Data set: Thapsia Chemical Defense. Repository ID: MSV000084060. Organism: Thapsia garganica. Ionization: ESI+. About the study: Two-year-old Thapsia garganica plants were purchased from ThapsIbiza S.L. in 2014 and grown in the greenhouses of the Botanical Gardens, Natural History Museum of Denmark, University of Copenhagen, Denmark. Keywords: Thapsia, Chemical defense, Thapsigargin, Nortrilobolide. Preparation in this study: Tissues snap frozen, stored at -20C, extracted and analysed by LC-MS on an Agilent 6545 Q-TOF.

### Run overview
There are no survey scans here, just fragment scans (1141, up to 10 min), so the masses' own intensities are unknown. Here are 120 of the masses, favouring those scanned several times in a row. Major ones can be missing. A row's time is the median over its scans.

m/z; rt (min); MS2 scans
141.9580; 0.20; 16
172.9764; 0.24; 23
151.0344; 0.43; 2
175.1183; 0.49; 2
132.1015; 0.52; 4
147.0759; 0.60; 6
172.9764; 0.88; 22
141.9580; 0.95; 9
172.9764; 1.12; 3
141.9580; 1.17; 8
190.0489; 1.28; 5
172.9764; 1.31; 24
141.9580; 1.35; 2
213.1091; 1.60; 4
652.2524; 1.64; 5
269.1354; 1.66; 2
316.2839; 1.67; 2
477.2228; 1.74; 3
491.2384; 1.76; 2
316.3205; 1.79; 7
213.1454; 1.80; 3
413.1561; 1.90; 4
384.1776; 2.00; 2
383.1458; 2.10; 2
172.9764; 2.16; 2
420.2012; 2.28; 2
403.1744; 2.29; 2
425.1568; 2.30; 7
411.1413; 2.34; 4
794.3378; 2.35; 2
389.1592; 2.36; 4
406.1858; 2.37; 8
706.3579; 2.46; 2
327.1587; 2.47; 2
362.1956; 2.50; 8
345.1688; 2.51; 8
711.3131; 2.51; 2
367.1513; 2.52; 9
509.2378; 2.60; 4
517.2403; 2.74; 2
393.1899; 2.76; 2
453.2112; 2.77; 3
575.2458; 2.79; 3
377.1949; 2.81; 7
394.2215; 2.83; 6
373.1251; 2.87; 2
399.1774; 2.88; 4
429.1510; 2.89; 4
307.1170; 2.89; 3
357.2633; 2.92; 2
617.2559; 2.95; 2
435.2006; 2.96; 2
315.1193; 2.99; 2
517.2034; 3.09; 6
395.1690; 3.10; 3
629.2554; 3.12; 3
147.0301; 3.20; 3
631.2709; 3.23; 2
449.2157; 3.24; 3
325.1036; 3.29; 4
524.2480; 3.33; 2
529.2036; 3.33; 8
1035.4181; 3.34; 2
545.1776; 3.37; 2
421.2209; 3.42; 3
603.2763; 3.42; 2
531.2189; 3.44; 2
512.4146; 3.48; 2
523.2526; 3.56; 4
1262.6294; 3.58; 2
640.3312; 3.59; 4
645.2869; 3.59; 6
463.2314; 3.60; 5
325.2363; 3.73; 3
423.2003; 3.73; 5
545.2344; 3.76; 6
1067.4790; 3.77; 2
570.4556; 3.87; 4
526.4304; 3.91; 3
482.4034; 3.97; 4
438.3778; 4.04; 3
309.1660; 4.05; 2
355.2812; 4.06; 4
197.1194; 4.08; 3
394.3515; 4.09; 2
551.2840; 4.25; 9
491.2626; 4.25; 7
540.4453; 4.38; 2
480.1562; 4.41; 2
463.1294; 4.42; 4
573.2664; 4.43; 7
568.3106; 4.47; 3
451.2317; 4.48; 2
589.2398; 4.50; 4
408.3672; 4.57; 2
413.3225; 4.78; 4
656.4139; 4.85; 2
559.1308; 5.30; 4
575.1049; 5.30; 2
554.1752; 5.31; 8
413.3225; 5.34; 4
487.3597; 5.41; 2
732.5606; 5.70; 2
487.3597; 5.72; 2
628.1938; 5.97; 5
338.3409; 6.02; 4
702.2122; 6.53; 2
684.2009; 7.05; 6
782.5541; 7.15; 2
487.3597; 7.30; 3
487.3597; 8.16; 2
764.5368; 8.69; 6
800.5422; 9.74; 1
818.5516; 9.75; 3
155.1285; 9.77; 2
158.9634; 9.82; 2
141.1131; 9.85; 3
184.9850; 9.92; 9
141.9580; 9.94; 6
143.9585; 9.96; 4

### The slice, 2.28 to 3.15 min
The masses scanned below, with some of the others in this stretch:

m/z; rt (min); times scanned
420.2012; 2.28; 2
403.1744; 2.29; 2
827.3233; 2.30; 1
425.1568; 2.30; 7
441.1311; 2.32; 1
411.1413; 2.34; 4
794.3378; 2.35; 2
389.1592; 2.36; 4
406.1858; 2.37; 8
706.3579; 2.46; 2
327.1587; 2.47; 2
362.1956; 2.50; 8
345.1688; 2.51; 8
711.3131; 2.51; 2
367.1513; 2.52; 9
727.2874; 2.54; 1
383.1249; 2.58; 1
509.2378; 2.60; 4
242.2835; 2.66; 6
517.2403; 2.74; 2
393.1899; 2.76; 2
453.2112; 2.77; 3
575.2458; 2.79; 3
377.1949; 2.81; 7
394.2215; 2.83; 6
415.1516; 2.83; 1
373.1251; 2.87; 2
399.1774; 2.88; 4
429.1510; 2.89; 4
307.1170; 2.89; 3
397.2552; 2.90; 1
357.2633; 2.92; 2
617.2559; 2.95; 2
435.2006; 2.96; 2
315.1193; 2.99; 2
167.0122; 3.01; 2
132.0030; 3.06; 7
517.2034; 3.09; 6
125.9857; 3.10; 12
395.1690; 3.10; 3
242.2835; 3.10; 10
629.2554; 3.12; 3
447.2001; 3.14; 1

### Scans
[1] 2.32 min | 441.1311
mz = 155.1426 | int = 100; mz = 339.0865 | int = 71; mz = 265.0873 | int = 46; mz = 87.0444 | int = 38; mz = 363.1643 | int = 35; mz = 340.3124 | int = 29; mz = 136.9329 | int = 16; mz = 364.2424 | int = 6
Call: Ion formula C22H26KO7+; adduct and structure open. Another ion of the same compound would help confirm this.

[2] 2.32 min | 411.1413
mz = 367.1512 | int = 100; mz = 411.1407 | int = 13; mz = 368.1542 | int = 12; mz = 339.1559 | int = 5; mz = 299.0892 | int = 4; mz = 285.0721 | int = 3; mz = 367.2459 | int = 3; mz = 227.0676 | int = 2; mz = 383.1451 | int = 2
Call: C21H24NaO7+; most likely C21H24O7 as [M+Na]+. No structure assigned.
Peaks:
367.1512: C20H24NaO5+ loss of CO2
411.1407: precursor

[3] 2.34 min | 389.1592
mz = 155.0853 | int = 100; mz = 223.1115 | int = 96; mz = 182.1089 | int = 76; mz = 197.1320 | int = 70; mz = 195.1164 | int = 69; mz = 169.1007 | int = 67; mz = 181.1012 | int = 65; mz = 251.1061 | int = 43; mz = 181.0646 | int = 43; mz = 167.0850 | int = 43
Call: Elutes with scan 2, and together they fit one molecule, C21H24O7, as [M+Na]+ there and [M+H]+ here. Without that clue: Probably not a sample metabolite as such: calcium adduct ion, CaC18H27N3O4+.

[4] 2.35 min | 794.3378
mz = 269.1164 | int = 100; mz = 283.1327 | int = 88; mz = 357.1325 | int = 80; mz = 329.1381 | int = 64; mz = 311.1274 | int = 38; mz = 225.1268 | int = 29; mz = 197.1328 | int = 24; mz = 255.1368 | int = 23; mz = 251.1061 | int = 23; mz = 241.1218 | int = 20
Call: Comes out with scan 2, and together they fit one molecule, C21H24O7, as [M+Na]+ there and [2M+NH4]+ here. [2M+NH4]+ of C21H24O7; a weak lead is CCC(C)C(=O)OC1C(OC(C)=O)c2c(ccc3ccc(=O)oc23)OC1(C)C or something close to it. Another ion of the same compound would help confirm this.
Peaks:
197.1328: C15H17+
225.1268: C16H17O+
241.1218: C16H17O2+
251.1061: C17H15O2+
255.1368: C17H19O2+
269.1164: C17H17O3+
283.1327: C18H19O3+
311.1274: C19H19O4+
329.1381: C19H21O5+
357.1325: C20H21O6+

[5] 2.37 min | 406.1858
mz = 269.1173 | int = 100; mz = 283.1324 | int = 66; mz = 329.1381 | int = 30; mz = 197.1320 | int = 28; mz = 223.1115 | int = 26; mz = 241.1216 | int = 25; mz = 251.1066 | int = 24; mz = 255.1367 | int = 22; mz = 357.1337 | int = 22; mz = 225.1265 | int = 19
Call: Appears at about the same time as scan 4, and the two masses fit one molecule, C21H24O7, as [2M+NH4]+ there and [M+NH4]+ here. Without that clue: Probably not a sample metabolite as such: calcium adduct ion, CaC17H34O8+.

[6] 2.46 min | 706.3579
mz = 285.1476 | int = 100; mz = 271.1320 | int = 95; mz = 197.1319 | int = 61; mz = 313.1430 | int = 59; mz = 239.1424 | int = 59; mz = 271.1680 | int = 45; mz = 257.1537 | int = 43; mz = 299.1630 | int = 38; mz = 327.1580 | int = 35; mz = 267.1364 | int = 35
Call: Ion formula probably C40H52NO10+. Another ion of the same compound would help confirm this.
Peaks:
197.1319: C15H17+
239.1424: C17H19O+
257.1537: C17H21O2+
267.1364: C18H19O2+
271.1320: C17H19O3+
271.1680: C18H23O2+
285.1476: C18H21O3+
299.1630: C19H23O3+
313.1430: C19H21O4+
327.1580: C20H23O4+

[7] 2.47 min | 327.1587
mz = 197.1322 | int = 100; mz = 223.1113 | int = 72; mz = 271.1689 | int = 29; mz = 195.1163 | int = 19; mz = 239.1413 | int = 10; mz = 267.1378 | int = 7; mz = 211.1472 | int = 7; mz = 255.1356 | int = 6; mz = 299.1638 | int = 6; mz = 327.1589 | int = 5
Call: Ion formula probably C20H23O4+.
Peaks:
195.1163: C15H15+
197.1322: C15H17+
211.1472: C16H19+
223.1113: C16H15O+
239.1413: C17H19O+ loss of C3H4O3
255.1356: C17H19O2+ loss of C3H4O2
267.1378: C18H19O2+ loss of C2H4O2
271.1689: C18H23O2+ loss of C2O2
299.1638: C19H23O3+ loss of CO
327.1589: precursor

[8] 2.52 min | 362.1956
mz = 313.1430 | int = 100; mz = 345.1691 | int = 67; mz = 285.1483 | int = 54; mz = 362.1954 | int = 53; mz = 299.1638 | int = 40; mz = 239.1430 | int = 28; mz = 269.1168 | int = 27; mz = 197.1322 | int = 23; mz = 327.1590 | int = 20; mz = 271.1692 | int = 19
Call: Probably not a sample metabolite as such: calcium adduct ion, CaC16H34O6+.

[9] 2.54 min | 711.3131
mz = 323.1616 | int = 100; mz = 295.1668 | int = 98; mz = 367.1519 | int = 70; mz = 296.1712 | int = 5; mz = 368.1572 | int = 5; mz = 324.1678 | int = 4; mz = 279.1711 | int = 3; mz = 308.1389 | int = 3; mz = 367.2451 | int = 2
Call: Ion formula probably C40H48NaO10+.

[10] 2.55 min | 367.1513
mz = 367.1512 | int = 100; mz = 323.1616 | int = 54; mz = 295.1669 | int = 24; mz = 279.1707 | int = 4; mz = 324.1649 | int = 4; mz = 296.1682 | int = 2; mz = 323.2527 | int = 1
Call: Ion formula probably C20H24NaO5+.
Peaks:
279.1707: C18H24NaO+ loss of C2O4
323.1616: C19H24NaO3+ loss of CO2
367.1512: precursor

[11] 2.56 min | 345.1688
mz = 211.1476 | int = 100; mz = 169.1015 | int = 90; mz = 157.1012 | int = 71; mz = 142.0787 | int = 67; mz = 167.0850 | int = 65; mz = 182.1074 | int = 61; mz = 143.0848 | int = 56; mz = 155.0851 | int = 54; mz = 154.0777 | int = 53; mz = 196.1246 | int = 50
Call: Ion formula probably C20H25O5+.
Peaks:
143.0848: C11H11+
154.0777: C12H10+•
155.0851: C12H11+
157.1012: C12H13+
167.0850: C13H11+
169.1015: C13H13+
182.1074: C14H14+•
196.1246: C15H16+•
211.1476: C16H19+

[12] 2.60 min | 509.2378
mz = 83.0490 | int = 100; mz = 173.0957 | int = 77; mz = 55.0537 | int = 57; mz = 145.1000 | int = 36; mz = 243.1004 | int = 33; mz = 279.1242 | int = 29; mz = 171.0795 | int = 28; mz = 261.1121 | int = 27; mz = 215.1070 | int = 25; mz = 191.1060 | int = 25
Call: Tentatively Nortrilobolide, CC=C(C)C(=O)OC1CC2C(=C1C)C1OC(=O)C(C)(O)C1(O)C(OC(=O)CCC)CC2(C)OC(C)=O (C26H36O10, [M+H]+).
Possible structures for C26H36O10 [M+H]+ (probability):
Nortrilobolide, CC=C(C)C(=O)OC1CC2C(=C1C)C1OC(=O)C(C)(O)C1(O)C(OC(=O)CCC)CC2(C)OC(C)=O (54%)
none of these (46%)
Peaks:
55.0537: C4H7+
83.0490: C5H7O+
145.1000: C11H13+
171.0795: C12H11O+
173.0957: C12H13O+
191.1060: C12H15O2+
215.1070: C14H15O2+
243.1004: C15H15O3+
261.1121: C15H17O4+

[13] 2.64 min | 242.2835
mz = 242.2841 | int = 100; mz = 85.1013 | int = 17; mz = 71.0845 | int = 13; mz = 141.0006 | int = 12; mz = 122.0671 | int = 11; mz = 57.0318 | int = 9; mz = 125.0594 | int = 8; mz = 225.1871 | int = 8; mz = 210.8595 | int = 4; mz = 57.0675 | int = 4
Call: Ion formula C16H36N+; adduct and structure open.

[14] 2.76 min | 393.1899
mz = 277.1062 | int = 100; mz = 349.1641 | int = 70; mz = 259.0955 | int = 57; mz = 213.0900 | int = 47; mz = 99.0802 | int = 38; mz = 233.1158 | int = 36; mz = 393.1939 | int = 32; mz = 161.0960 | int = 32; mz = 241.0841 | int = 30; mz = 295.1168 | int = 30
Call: C21H29O7+; most likely C21H28O7 as [M+H]+. No structure assigned.
Peaks:
99.0802: C6H11O+
161.0960: C11H13O+
213.0900: C14H13O2+
233.1158: C14H17O3+
259.0955: C15H15O4+
277.1062: C15H17O5+
295.1168: C15H19O6+ loss of C6H10O
349.1641: C19H25O6+ loss of C2H4O
393.1939: precursor

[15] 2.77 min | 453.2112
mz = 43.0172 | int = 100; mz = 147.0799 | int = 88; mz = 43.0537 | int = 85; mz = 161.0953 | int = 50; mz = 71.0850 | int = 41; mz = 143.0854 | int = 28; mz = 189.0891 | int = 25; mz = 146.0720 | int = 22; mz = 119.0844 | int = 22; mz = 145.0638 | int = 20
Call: C23H33O9+; most likely C23H32O9 as [M+H]+. No structure assigned.
Peaks:
43.0172: C2H3O+
43.0537: C3H7+
71.0850: C5H11+
119.0844: C9H11+
143.0854: C11H11+
145.0638: C10H9O+
146.0720: C10H10O+•
147.0799: C10H11O+
161.0953: C11H13O+
189.0891: C12H13O2+

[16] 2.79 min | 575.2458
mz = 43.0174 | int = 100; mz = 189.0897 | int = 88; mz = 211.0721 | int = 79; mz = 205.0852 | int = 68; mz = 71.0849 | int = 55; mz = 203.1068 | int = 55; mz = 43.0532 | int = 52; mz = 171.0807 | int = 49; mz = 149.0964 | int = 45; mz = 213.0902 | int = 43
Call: C28H40NaO11+; most likely C28H40O11 as [M+Na]+. No structure assigned. Another ion of the same compound would help confirm this.
Peaks:
43.0174: C2H3O+
43.0532: C3H7+
71.0849: C5H11+
149.0964: C10H13O+
171.0807: C12H11O+
189.0897: C12H13O2+
203.1068: C13H15O2+
205.0852: C12H13O3+
211.0721: C12H12NaO2+
213.0902: C14H13O2+

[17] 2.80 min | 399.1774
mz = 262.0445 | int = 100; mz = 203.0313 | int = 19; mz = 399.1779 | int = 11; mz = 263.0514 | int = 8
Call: Ion formula probably C21H28NaO6+.
Peaks:
203.0313: C9H8NaO4+
263.0514: C11H12NaO6+
399.1779: precursor

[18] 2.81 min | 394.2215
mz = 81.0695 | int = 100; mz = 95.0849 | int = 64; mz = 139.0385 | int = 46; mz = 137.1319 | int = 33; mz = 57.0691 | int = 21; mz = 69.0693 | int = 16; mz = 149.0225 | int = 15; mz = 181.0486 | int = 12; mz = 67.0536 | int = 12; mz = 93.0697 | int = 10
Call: Ion formula probably C21H32NO6+. Another ion of the same compound would help confirm this.
Peaks:
57.0691: C4H9+
67.0536: C5H7+
69.0693: C5H9+
81.0695: C6H9+
93.0697: C7H9+
95.0849: C7H11+
137.1319: C10H17+
139.0385: C7H7O3+
149.0225: C8H5O3+
181.0486: C9H9O4+

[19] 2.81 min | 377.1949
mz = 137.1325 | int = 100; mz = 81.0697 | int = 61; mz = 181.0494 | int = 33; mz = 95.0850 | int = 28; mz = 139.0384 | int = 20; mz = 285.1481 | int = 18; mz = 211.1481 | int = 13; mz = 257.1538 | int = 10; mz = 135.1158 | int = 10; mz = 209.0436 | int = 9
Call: Ion formula probably C21H29O6+.
Peaks:
81.0697: C6H9+
95.0850: C7H11+
135.1158: C10H15+
137.1325: C10H17+
139.0384: C7H7O3+
181.0494: C9H9O4+
209.0436: C10H9O5+
211.1481: C16H19+
257.1538: C17H21O2+
285.1481: C18H21O3+ loss of C3H8O3

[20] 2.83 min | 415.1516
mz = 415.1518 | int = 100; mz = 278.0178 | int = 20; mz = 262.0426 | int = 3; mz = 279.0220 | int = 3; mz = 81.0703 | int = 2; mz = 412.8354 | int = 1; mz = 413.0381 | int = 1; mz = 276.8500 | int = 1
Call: C21H28KO6+; most likely C21H28O6 as [M+K]+. No structure assigned. Another ion of the same compound would help confirm this.
Peaks:
81.0703: C6H9+
278.0178: C11H11KO6+•
415.1518: precursor

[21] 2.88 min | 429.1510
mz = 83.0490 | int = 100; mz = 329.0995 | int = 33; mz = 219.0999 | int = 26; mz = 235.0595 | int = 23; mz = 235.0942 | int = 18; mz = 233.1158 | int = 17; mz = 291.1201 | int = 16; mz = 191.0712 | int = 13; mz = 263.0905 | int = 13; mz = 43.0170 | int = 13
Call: C21H26NaO8+; most likely C21H26O8 as [M+Na]+. No structure assigned.
Peaks:
43.0170: C2H3O+
83.0490: C5H7O+
233.1158: C14H17O3+
235.0595: C12H11O5+
263.0905: C14H15O5+

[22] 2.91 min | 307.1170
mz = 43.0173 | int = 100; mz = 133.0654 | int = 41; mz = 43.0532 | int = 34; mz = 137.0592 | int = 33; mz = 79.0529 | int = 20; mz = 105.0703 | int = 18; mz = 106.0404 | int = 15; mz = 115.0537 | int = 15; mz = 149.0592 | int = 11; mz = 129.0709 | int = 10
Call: C16H19O6+; most likely C16H18O6 as [M+H]+. No structure assigned. This scan alone may not settle the call.
Peaks:
43.0173: C2H3O+
43.0532: C3H7+
79.0529: C6H7+
105.0703: C8H9+
106.0404: C7H6O+•
115.0537: C9H7+
133.0654: C9H9O+
137.0592: C8H9O2+
149.0592: C9H9O2+

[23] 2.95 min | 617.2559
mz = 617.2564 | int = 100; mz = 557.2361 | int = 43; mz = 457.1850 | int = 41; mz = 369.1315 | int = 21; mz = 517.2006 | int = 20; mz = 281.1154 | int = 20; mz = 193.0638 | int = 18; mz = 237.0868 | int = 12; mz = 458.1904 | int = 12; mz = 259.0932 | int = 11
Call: Tentatively CC=C(C)C(=O)OC1C(C)=C2C(C1OC(=O)CCC)C(C)(OC(C)=O)CC(OC(=O)CCC)C1(O)C2OC(=O)C1(C)O (C30H42O12, [M+Na]+).
Possible structures for C30H42O12 [M+Na]+ (probability):
CC=C(C)C(=O)OC1C(C)=C2C(C1OC(=O)CCC)C(C)(OC(C)=O)CC(OC(=O)CCC)C1(O)C2OC(=O)C1(C)O (69%)
none of these (31%)
Peaks:
193.0638: C14H9O+
237.0868: C14H14NaO2+
259.0932: C13H16NaO4+
517.2006: C25H34NaO10+
617.2564: precursor

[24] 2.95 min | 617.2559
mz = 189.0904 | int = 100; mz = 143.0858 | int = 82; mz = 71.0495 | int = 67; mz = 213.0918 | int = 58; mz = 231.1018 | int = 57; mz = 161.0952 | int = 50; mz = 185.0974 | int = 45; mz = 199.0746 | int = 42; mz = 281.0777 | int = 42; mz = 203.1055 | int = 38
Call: Tentatively CC=C(C)C(=O)OC1C(C)=C2C(C1OC(=O)CCC)C(C)(OC(C)=O)CC(OC(=O)CCC)C1(O)C2OC(=O)C1(C)O (C30H42O12, [M+Na]+). This scan alone may not settle the call.
Possible structures for C30H42O12 [M+Na]+ (probability):
CC=C(C)C(=O)OC1C(C)=C2C(C1OC(=O)CCC)C(C)(OC(C)=O)CC(OC(=O)CCC)C1(O)C2OC(=O)C1(C)O (66%)
none of these (34%)
Peaks:
71.0495: C4H7O+
143.0858: C11H11+
161.0952: C11H13O+
189.0904: C12H13O2+
199.0746: C13H11O2+
203.1055: C13H15O2+
213.0918: C14H13O2+
231.1018: C14H15O3+

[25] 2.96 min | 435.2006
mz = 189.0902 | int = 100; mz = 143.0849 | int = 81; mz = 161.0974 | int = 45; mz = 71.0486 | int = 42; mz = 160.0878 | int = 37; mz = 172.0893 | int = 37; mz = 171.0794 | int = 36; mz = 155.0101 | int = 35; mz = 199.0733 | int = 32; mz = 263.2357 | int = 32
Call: Ion formula probably C23H31O8+.
Peaks:
71.0486: C4H7O+
143.0849: C11H11+
160.0878: C11H12O+•
171.0794: C12H11O+
189.0902: C12H13O2+
199.0733: C13H11O2+

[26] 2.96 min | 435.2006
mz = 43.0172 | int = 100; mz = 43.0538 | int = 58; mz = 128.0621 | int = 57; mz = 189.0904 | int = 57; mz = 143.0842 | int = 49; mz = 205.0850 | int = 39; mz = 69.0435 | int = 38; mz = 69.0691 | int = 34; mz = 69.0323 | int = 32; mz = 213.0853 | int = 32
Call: Ion formula probably C23H31O8+.
Possible structures for C23H30O8 [M+H]+ (probability):
Ethoxyisorolandrolide, C=C(C)C(=O)OC1CC(C)(O)CC(OC(C)=O)C=C(C)C=C2OC(=O)C(COCC)=C21 (10%)
C=C(C)C(=O)OCC12CC(O)C(C)=CC1OC1C(O)C(OC(=O)C(=C)C)C2(C)C12CO2 (4%)
none of these (86%)
Peaks:
43.0172: C2H3O+
43.0538: C3H7+
69.0323: C4H5O+
69.0691: C5H9+
128.0621: C10H8+•
143.0842: C11H11+
189.0904: C12H13O2+
205.0850: C12H13O3+

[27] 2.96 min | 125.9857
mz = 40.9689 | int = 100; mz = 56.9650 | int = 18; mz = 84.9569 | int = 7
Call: Likely inorganic or metal-containing ion.

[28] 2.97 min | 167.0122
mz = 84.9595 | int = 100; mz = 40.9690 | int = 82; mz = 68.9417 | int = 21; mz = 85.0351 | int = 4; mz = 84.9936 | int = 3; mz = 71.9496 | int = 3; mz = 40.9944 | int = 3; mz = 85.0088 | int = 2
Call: Likely inorganic or metal-containing ion.

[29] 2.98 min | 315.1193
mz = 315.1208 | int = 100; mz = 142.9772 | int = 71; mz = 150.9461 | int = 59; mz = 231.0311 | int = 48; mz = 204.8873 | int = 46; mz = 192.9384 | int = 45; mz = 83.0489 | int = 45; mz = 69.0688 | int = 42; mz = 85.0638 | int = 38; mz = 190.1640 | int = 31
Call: Low-mass fragments fit 69.0688 C5H9+. Formula: undetermined. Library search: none.

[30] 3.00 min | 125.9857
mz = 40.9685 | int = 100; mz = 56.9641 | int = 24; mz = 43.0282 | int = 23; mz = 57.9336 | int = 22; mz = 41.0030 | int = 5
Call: Likely inorganic or metal-containing ion.

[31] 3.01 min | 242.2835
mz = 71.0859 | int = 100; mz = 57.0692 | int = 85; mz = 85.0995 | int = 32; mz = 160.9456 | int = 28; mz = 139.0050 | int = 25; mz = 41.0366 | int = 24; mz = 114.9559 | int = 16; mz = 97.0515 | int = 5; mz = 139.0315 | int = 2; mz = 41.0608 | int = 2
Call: Ion formula C16H36N+; adduct and structure open. This scan alone may not settle the call.
Peaks:
57.0692: C4H9+
71.0859: C5H11+

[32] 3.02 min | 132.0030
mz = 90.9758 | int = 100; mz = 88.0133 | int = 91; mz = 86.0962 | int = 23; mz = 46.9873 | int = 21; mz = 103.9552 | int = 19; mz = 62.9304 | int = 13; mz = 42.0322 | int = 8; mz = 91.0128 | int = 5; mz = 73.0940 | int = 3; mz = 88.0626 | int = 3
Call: Probably not a sample metabolite as such: salt cluster ion, C3H4NO2Na2+. This scan alone may not settle the call.

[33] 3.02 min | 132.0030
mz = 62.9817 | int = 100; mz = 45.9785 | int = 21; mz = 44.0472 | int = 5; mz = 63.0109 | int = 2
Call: Likely inorganic or metal-containing ion.

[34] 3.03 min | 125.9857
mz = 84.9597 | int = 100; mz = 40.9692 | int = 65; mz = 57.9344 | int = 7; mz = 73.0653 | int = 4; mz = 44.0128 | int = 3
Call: Likely inorganic or metal-containing ion. This scan alone may not settle the call.

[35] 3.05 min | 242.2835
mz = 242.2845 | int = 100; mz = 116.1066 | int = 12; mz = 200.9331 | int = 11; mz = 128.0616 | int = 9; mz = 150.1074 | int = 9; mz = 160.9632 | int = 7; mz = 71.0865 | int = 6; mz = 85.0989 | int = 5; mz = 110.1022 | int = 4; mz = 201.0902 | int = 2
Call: Ion formula probably C16H36N+.

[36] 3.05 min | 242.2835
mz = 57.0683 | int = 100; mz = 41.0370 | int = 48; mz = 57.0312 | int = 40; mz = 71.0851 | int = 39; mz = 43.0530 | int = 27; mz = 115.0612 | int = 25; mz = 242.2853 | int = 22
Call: Ion formula C16H36N+; adduct and structure open. This scan alone may not settle the call. Much of the strong signal is not assigned to this ion.

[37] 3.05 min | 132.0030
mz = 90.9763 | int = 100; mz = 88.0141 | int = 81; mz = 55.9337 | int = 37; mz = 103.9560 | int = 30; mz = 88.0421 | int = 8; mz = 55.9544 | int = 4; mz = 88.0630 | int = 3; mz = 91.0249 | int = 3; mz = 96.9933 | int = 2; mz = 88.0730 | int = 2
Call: Probably not a sample metabolite as such: salt cluster ion, C3H4NO2Na2+. This scan alone may not settle the call.

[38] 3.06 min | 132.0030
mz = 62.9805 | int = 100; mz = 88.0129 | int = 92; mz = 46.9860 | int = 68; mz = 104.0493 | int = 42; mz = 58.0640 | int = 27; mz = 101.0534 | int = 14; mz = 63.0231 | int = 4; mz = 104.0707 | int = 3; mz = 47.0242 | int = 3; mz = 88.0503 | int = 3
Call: Likely inorganic or metal-containing ion.

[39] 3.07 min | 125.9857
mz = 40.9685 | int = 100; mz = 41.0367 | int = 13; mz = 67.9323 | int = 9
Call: Likely inorganic or metal-containing ion. This scan alone may not settle the call.

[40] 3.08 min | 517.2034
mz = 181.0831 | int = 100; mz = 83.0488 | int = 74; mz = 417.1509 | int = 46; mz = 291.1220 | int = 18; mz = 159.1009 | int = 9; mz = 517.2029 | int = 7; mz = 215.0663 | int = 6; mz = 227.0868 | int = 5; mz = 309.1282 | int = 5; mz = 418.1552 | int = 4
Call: C25H34NaO10+; most likely C25H34O10 as [M+Na]+. No structure assigned.
Possible structures for C25H34O10 [M+Na]+ (probability):
CC=C(C)C(=O)OC(c1cc(OC)c2c(c1)OCO2)C(C)OC(=O)C(C)(O)C(C)OC(=O)CCC (48%)
CC=C(C)C(=O)OC(c1cc(OC)c2c(c1)OCO2)C(C)OC(=O)C(O)C(C)OC(=O)CC(C)C (9%)
COc1cc(C(OC(=O)C=C(C)C)C(C)OC(=O)C(O)C(C)OC(=O)CC(C)C)cc2c1OCO2 (3%)
none of these (40%)
Peaks:
83.0488: C5H7O+
159.1009: C8H15O3+
181.0831: C8H14NaO3+
215.0663: C11H12NaO3+
227.0868: C9H16NaO5+
291.1220: C16H19O5+
309.1282: C14H22NaO6+
517.2029: precursor

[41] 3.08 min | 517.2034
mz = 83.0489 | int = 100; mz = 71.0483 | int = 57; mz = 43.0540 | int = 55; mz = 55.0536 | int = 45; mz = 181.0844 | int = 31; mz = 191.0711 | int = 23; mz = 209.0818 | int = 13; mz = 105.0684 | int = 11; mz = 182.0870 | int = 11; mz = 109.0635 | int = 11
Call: Tentatively CC=C(C)C(=O)OC(c1cc(OC)c2c(c1)OCO2)C(C)OC(=O)C(C)(O)C(C)OC(=O)CCC (C25H34O10, [M+Na]+).
Possible structures for C25H34O10 [M+Na]+ (probability):
CC=C(C)C(=O)OC(c1cc(OC)c2c(c1)OCO2)C(C)OC(=O)C(C)(O)C(C)OC(=O)CCC (56%)
none of these (44%)
Peaks:
43.0540: C3H7+
55.0536: C4H7+
71.0483: C4H7O+
83.0489: C5H7O+
105.0684: C8H9+
109.0635: C7H9O+
181.0844: C10H13O3+

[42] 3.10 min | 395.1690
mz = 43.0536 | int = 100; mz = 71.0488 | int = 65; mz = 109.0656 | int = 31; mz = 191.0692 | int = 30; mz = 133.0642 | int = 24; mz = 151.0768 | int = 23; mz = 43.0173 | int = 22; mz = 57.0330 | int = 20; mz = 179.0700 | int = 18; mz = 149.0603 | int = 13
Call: C20H27O8+; most likely C20H26O8 as [M+H]+. No structure assigned. This scan alone may not settle the call.
Peaks:
43.0173: C2H3O+
43.0536: C3H7+
57.0330: C3H5O+
71.0488: C4H7O+
133.0642: C9H9O+
149.0603: C9H9O2+
179.0700: C10H11O3+
191.0692: C11H11O3+

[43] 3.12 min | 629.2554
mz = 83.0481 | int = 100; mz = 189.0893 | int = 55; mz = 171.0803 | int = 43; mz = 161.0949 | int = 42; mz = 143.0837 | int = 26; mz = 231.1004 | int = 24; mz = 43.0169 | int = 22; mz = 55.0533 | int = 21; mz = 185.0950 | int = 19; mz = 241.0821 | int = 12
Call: Ion formula probably C31H42NaO12+. This scan alone may not settle the call.
Peaks:
43.0169: C2H3O+
55.0533: C4H7+
83.0481: C5H7O+
161.0949: C11H13O+
171.0803: C12H11O+
185.0950: C13H13O+
231.1004: C14H15O3+
241.0821: C13H14NaO3+

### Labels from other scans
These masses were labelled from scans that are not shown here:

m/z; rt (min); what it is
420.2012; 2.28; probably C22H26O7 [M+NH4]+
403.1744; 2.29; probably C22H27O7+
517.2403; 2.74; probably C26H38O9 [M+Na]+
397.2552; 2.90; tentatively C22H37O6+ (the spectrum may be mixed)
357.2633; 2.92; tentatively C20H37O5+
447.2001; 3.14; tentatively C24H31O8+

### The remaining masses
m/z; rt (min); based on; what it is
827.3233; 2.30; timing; probably [2M+Na]+ of the molecule that gives 420.2012 (C22H26O7)
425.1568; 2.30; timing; probably [M+Na]+ of the molecule that gives 420.2012 (C22H26O7)
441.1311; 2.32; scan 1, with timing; probably [M+K]+ of the molecule that gives 420.2012 (C22H26O7)
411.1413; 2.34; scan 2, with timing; probably [M+Na]+ of the molecule that gives 794.3378 (C21H24O7)
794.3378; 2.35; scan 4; tentatively CCC(C)C(=O)OC1C(OC(C)=O)c2c(ccc3ccc(=O)oc23)OC1(C)C or an isomer, C21H24O7 [2M+NH4]+
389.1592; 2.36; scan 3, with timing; probably [M+H]+ of the molecule that gives 794.3378 (C21H24O7)
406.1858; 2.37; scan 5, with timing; probably [M+NH4]+ of the molecule that gives 794.3378 (C21H24O7)
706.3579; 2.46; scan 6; tentatively C40H52NO10+
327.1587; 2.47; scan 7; tentatively C20H23O4+
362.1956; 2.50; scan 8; probably a calcium adduct ion
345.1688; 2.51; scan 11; tentatively C20H25O5+
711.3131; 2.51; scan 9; tentatively C40H48NaO10+
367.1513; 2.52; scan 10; tentatively C20H24NaO5+
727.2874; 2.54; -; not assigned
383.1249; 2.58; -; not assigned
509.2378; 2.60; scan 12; tentatively Nortrilobolide, C26H36O10 [M+H]+
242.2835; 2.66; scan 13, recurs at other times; probably C16H36N+ (perhaps background, or a peak's tail)
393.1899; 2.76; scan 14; probably C21H28O7 [M+H]+
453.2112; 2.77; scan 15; probably C23H32O9 [M+H]+
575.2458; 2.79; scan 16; probably C28H40O11 [M+Na]+
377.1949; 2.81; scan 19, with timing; probably [M+H]+ of the molecule that gives 415.1516 (C21H28O6)
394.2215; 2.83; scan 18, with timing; probably [M+NH4]+ of the molecule that gives 415.1516 (C21H28O6)
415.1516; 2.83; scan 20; probably C21H28O6 [M+K]+
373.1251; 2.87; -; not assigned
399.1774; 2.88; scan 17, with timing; probably [M+Na]+ of the molecule that gives 415.1516 (C21H28O6)
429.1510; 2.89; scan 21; probably C21H26O8 [M+Na]+
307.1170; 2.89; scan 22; probably C16H18O6 [M+H]+
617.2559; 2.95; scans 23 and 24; tentatively CC=C(C)C(=O)OC1C(C)=C2C(C1OC(=O)CCC)C(C)(OC(C)=O)CC(OC(=O)CCC)C1(O)C2OC(=O)C1(C)O, C30H42O12 [M+Na]+
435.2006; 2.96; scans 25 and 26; tentatively C23H31O8+
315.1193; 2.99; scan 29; not assigned
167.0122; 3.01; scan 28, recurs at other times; probably an inorganic or metal-containing ion (perhaps background, or a peak's tail)
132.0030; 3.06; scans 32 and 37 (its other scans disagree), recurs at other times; probably a salt cluster ion (perhaps background, or a peak's tail)
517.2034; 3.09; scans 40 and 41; tentatively CC=C(C)C(=O)OC(c1cc(OC)c2c(c1)OCO2)C(C)OC(=O)C(C)(O)C(C)OC(=O)CCC, C25H34O10 [M+Na]+
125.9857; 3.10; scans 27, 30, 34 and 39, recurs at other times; probably an inorganic or metal-containing ion (perhaps background, or a peak's tail)
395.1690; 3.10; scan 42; probably C20H26O8 [M+H]+
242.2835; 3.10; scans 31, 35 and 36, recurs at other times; probably C16H36N+ (perhaps background, or a peak's tail)
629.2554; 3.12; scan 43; tentatively C31H42NaO12+

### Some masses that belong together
- At 2.28 min, 4 masses probably come from one molecule, C22H26O7: 420.2012 [M+NH4]+, 425.1568 [M+Na]+, 441.1311 [M+K]+ and 827.3233 [2M+Na]+.
- At 2.35 min, 4 masses probably come from one molecule, tentatively CCC(C)C(=O)OC1C(OC(C)=O)c2c(ccc3ccc(=O)oc23)OC1(C)C or an isomer (C21H24O7): 794.3378 [2M+NH4]+, 389.1592 [M+H]+, 411.1413 [M+Na]+ and 406.1858 [M+NH4]+.
- At 2.83 min, 4 masses probably come from one molecule, C21H28O6: 415.1516 [M+K]+, 377.1949 [M+H]+, 399.1774 [M+Na]+ and 394.2215 [M+NH4]+.